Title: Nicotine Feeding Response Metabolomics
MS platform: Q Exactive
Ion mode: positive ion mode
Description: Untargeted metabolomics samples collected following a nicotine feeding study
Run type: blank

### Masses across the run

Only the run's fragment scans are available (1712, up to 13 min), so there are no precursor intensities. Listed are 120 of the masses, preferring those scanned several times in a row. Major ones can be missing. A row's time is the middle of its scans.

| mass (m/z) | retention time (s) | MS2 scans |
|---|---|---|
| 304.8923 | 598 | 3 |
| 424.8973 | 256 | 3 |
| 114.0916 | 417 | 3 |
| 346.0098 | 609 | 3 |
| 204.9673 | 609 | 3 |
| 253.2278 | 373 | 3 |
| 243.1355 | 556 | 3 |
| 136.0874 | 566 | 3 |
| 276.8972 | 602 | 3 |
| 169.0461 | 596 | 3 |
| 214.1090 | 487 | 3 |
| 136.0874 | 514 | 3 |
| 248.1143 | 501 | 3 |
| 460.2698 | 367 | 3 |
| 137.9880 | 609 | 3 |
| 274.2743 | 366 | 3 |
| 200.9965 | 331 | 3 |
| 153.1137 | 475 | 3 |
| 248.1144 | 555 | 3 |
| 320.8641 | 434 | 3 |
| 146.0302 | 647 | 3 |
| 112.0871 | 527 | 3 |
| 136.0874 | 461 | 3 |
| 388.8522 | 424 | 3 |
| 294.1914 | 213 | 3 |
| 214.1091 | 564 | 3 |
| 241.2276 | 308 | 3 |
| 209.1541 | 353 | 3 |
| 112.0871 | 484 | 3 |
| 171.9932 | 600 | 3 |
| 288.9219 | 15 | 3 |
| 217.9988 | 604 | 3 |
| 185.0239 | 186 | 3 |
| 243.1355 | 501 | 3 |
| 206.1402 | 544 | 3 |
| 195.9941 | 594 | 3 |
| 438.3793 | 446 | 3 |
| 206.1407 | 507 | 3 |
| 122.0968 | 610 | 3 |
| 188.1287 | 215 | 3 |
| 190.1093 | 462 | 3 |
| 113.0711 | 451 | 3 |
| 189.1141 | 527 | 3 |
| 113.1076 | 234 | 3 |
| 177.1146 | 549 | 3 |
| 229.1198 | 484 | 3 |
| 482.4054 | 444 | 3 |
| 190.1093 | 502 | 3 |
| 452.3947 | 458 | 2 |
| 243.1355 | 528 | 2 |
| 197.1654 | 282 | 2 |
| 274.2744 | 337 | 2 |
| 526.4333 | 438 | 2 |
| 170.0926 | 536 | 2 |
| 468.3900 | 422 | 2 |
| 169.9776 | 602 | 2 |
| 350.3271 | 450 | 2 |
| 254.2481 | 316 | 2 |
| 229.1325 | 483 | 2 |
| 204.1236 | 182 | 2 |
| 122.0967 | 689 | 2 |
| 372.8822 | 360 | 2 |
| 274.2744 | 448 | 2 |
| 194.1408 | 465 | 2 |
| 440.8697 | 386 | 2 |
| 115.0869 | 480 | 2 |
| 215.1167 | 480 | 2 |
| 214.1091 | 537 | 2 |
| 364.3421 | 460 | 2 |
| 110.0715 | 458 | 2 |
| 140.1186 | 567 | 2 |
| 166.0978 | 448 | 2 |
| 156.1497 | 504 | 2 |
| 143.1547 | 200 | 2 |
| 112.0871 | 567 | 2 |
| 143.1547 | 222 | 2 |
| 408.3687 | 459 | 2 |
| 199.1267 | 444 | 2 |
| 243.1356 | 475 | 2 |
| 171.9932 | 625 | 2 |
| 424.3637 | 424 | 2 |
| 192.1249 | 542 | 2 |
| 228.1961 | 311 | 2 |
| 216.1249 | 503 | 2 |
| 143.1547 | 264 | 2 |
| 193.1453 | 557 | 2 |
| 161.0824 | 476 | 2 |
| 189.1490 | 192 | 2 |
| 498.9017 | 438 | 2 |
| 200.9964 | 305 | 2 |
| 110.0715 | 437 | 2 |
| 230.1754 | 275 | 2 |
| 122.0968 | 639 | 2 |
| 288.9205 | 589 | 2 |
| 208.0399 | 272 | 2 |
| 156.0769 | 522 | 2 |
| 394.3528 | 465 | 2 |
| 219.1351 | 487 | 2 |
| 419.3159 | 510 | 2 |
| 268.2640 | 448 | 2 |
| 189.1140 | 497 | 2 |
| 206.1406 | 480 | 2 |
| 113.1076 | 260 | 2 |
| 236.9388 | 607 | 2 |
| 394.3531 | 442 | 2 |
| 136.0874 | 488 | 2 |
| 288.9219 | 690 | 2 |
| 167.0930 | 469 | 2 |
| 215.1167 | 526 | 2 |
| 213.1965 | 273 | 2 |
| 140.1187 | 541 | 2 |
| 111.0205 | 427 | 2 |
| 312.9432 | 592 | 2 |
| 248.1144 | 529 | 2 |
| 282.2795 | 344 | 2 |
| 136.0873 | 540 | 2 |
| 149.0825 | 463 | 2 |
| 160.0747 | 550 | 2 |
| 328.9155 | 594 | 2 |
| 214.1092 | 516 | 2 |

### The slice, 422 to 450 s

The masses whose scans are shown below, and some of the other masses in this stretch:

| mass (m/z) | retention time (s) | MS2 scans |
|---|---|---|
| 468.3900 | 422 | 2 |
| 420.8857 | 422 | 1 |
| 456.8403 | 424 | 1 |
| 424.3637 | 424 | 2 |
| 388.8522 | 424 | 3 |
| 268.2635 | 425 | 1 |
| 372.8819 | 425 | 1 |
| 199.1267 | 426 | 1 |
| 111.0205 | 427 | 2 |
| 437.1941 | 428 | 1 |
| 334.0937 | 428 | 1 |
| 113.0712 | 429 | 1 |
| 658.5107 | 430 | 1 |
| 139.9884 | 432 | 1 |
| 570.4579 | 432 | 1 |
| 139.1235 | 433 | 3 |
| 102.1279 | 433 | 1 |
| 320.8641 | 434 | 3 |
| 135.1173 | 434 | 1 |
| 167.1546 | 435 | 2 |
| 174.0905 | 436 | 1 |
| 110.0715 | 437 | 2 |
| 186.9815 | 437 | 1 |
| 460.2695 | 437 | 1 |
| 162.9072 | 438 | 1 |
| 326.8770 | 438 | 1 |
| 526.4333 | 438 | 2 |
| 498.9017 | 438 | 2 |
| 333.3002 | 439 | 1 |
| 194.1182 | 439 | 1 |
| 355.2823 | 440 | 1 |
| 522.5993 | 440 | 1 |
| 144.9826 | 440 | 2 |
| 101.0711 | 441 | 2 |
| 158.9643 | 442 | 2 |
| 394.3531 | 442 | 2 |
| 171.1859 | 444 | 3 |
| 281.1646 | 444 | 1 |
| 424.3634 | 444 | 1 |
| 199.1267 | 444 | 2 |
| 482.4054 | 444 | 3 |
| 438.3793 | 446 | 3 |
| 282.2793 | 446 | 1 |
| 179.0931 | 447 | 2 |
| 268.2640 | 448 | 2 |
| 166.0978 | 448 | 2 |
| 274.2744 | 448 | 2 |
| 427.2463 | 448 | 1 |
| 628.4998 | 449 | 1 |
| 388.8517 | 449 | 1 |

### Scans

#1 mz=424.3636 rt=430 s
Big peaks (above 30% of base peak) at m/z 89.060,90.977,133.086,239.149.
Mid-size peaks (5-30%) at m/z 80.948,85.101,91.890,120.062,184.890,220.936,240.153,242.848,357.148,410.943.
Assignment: Tentatively Laureth-5, CCCCCCCCCCCCOCCOCCOCCOCCOCCO or a related isomer (C22H46O6, [M+NH4]+). This scan alone may not settle the call.
Peak formulas, by exact mass: 239.149: C10H23O6+ (C12H27N lost); 85.101: C6H13+
Structure candidates for C22H46O6 [M+NH4]+, most likely first: Laureth-5, CCCCCCCCCCCCOCCOCCOCCOCCOCCO, p=0.22; CCCCCCCCCCC(C)OCCOCCOCCOCCOCCO, p=0.13; CCCCCCCCCC(CC)OCCOCCOCCOCCOCCO, p=0.10; not listed, p=0.55

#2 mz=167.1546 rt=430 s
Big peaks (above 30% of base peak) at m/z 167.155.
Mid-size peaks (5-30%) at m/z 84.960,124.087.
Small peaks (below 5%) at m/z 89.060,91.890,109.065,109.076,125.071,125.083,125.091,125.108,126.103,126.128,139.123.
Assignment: Ion formula probably C10H19N2+. This spectrum alone may not be enough to confirm it.

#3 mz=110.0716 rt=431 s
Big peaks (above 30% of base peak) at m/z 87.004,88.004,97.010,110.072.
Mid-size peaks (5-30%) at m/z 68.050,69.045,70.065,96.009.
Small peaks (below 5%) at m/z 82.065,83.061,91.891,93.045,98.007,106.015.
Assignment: Ion formula C5H8N3+; adduct and structure open. This scan alone may not settle the call. Much of the strong signal is not assigned to this ion.

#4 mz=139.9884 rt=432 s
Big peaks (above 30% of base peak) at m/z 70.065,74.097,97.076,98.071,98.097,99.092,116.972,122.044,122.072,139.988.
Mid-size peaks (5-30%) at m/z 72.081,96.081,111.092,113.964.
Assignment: No formula scored well. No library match.

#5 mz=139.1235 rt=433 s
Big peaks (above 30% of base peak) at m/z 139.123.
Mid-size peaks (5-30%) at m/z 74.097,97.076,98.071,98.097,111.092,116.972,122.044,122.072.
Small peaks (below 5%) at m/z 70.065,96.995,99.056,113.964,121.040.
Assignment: Ion formula probably C8H15N2+. This spectrum alone may not be enough to confirm it.

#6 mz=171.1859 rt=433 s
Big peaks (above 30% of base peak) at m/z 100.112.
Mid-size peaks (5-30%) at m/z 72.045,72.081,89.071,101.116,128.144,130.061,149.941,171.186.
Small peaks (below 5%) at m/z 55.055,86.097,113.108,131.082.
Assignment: Likely formula C10H22N2 ([M+H]+, ion C10H23N2+).
Peak formulas, by exact mass: 171.186: precursor; 128.144: C8H18N+ (C2H5N lost); 100.112: C6H14N+ (C4H9N lost); 72.081: C4H10N+ (C6H13N lost)

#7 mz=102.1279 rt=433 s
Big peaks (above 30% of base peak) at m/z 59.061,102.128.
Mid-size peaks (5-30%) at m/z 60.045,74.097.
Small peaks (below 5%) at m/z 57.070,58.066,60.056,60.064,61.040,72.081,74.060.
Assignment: Ion formula C6H16N+; adduct and structure open.

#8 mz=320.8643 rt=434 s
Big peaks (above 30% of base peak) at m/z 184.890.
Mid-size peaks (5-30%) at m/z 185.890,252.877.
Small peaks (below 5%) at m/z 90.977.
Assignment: Likely inorganic or metal-containing ion.

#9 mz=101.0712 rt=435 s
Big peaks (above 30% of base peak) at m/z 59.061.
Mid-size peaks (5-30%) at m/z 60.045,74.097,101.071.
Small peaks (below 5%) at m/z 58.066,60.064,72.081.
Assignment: Likely formula C4H8N2O ([M+H]+, ion C4H9N2O+).
Peak formulas, by exact mass: 101.071: precursor; 60.045: C2H6NO+ (C2H3N lost); 59.061: C2H7N2+ (C2H2O lost)
Structure candidates for C4H8N2O [M+H]+, most likely first: N-(1-aminoethenyl)acetamide, C=C(N)NC(C)=O, p=0.19; N-(methyliminomethyl)acetamide, CN=CNC(C)=O, p=0.07; not listed, p=0.74

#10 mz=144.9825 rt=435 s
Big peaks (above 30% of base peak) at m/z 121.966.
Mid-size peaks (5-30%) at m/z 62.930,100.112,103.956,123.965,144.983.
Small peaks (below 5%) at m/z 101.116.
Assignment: Likely inorganic or metal-containing ion.

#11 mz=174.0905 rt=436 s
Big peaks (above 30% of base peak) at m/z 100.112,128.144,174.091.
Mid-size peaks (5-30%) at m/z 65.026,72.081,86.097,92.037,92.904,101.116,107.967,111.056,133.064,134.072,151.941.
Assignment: By mass alone: 100.112 C6H14N+, 86.097 C5H12N+, 72.081 C4H10N+. No formula scored well. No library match.

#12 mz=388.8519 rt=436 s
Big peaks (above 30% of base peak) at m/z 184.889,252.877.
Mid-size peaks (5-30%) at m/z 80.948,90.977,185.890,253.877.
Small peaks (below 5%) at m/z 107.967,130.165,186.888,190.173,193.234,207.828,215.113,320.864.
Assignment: Likely inorganic or metal-containing ion.

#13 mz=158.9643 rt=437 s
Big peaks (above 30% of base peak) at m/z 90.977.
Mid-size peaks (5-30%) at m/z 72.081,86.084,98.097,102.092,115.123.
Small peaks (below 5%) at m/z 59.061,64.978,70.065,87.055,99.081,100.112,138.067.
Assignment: Likely salt cluster ion. This scan alone may not settle the call.

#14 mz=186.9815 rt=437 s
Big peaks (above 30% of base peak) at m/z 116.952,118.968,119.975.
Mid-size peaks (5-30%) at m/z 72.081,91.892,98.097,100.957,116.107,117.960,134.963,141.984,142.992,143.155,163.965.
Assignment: Likely inorganic or metal-containing ion.

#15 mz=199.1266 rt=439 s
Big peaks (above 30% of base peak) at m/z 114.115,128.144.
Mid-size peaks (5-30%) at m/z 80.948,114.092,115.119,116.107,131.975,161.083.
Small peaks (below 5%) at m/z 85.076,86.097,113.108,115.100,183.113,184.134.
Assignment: No formula scored well. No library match.

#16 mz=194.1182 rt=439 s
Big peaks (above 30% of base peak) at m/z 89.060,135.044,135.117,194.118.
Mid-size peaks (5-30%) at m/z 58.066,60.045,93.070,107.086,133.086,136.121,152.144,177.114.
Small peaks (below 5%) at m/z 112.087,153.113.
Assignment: Ion formula probably C11H16NO2+.
Peak formulas, by exact mass: 194.118: precursor; 135.117: C10H15+ (CHNO2 lost); 135.044: C8H7O2+ (C3H9N lost); 107.086: C8H11+ (C3H5NO2 lost); 93.070: C7H9+ (C4H7NO2 lost); 60.045: C2H6NO+ (C9H10O lost); 58.066: C3H8N+ (C8H8O2 lost)

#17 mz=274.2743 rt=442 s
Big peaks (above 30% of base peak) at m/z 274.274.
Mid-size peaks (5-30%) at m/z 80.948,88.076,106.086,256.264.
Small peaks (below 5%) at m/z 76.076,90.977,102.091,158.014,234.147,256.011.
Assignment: Ion formula C16H36NO2+; adduct and structure open. Likely class: Fatty Acyls.
Peak formulas, by exact mass: 274.274: precursor; 256.264: C16H34NO+ (H2O lost)

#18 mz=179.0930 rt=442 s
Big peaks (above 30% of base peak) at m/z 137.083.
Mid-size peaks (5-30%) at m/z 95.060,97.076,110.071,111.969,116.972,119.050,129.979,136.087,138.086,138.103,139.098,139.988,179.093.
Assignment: Likely formula C8H10N4O ([M+H]+, ion C8H11N4O+).
Peak formulas, by exact mass: 179.093: precursor; 137.083: C6H9N4+ (C2H2O lost); 136.087: C7H10N3+ (HNCO lost); 110.071: C5H8N3+ (C3H3NO lost); 97.076: C5H9N2+ (C3H2N2O lost); 95.060: C5H7N2+ (C3H4N2O lost)

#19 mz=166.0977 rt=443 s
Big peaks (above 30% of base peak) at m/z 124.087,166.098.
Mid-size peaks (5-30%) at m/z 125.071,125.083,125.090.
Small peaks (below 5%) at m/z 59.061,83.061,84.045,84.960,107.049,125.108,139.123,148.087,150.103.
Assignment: Likely formula C8H11N3O ([M+H]+, ion C8H12N3O+).
Peak formulas, by exact mass: 166.098: precursor; 125.071: C6H9N2O+ (C2H3N lost); 124.087: C6H10N3+ (C2H2O lost); 83.061: C4H7N2+ (C4H5NO lost)
Structure candidates for C8H11N3O [M+H]+, most likely first: N-(2,5-dimethylpyrimidin-4-yl)acetamide, CC(=O)Nc1nc(C)ncc1C (in silico), p=0.09; CC(=O)Nc1cnc(C)nc1C (in silico), p=0.04; CC(=O)Nc1nc(C)cnc1C (in silico), p=0.04; not listed, p=0.83

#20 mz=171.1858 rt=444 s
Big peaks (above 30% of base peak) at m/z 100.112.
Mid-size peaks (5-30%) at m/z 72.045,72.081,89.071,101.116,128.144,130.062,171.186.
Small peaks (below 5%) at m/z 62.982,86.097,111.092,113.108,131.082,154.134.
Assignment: Likely formula C10H22N2 ([M+H]+, ion C10H23N2+).
Peak formulas, by exact mass: 171.186: precursor; 128.144: C8H18N+ (C2H5N lost); 100.112: C6H14N+ (C4H9N lost); 72.081: C4H10N+ (C6H13N lost)

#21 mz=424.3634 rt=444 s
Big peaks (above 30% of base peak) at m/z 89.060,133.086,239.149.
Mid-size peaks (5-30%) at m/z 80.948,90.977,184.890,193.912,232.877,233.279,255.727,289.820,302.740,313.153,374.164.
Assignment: Tentatively Laureth-5, CCCCCCCCCCCCOCCOCCOCCOCCOCCO or a related isomer (C22H46O6, [M+NH4]+). Likely class: Organooxygen compounds. This scan alone may not settle the call.
Peak formulas, by exact mass: 239.149: C10H23O6+ (C12H27N lost)
Structure candidates for C22H46O6 [M+NH4]+, most likely first: Laureth-5, CCCCCCCCCCCCOCCOCCOCCOCCOCCO, p=0.22; CCCCCCCCCCC(C)OCCOCCOCCOCCOCCO, p=0.13; CCCCCCCCCC(CC)OCCOCCOCCOCCOCCO, p=0.10; not listed, p=0.55

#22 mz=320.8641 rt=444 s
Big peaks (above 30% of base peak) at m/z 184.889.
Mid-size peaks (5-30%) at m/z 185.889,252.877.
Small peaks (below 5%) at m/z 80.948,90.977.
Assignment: Likely inorganic or metal-containing ion.

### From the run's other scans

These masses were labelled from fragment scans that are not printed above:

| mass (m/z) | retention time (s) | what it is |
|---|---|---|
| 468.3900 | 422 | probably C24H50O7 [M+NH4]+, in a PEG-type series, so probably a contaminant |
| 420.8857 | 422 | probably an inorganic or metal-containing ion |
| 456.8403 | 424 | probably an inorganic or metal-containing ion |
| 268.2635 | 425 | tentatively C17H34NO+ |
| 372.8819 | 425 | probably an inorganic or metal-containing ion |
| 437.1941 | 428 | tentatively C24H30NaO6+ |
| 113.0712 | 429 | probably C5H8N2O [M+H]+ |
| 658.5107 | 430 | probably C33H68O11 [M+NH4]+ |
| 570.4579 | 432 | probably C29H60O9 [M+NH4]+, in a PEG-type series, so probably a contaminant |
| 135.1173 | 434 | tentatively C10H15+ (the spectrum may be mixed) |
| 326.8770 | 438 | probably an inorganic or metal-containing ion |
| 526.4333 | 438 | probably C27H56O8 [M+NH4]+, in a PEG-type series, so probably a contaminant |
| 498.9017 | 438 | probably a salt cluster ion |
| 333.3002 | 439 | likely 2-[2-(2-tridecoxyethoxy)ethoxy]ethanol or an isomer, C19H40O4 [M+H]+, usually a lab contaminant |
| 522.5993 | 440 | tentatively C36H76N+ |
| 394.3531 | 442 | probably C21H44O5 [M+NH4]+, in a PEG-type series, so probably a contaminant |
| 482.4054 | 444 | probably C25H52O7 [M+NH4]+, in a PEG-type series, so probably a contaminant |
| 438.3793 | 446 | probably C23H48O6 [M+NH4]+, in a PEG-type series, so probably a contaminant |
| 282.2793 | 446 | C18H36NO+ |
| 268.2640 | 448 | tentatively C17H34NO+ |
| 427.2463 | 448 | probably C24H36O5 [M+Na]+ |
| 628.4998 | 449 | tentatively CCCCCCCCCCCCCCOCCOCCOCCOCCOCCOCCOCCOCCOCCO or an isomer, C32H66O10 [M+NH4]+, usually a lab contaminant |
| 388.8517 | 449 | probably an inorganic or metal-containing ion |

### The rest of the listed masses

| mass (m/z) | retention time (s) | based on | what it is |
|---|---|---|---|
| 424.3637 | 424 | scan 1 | tentatively Laureth-5 or an isomer, C22H46O6 [M+NH4]+, usually a lab contaminant |
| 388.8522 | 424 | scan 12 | probably an inorganic or metal-containing ion |
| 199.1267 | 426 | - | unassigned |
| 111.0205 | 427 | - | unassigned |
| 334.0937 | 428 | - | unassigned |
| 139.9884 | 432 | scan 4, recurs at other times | unassigned (perhaps background, or a peak's tail) |
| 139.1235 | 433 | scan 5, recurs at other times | tentatively C8H15N2+ (perhaps background, or a peak's tail) |
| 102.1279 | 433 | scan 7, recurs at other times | probably C6H16N+ (perhaps background, or a peak's tail) |
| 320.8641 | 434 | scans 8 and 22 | probably an inorganic or metal-containing ion |
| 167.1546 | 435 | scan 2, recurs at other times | tentatively C10H19N2+ (perhaps background, or a peak's tail) |
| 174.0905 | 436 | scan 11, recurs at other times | unassigned (perhaps background, or a peak's tail) |
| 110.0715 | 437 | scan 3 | probably C5H8N3+ (the spectrum may be mixed) |
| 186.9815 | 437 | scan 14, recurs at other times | probably an inorganic or metal-containing ion (perhaps background, or a peak's tail) |
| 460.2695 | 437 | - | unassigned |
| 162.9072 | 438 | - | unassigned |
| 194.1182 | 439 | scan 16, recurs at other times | tentatively C11H16NO2+ (perhaps background, or a peak's tail) |
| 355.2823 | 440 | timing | probably [M+Na]+ of the molecule that gives 333.3002 (likely 2-[2-(2-tridecoxyethoxy)ethoxy]ethanol or an isomer), usually a lab contaminant |
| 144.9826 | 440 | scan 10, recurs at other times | probably an inorganic or metal-containing ion (perhaps background, or a peak's tail) |
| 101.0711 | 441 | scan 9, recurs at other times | probably C4H8N2O [M+H]+ (perhaps background, or a peak's tail) |
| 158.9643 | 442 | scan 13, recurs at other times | probably a salt cluster ion (perhaps background, or a peak's tail) |
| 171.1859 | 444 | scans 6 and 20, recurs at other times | probably C10H22N2 [M+H]+ (perhaps background, or a peak's tail) |
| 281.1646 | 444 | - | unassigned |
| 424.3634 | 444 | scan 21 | tentatively Laureth-5 or an isomer, C22H46O6 [M+NH4]+, usually a lab contaminant |
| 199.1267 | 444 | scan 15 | unassigned |
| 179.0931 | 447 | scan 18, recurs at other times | probably C8H10N4O [M+H]+ (perhaps background, or a peak's tail) |
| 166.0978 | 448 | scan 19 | probably C8H11N3O [M+H]+ |
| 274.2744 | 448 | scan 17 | C16H36NO2+ |

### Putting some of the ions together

- At 439 s, 2 masses probably come from one molecule, likely 2-[2-(2-tridecoxyethoxy)ethoxy]ethanol or an isomer (C19H40O4), usually a lab contaminant: 333.3002 [M+H]+ and 355.2823 [M+Na]+.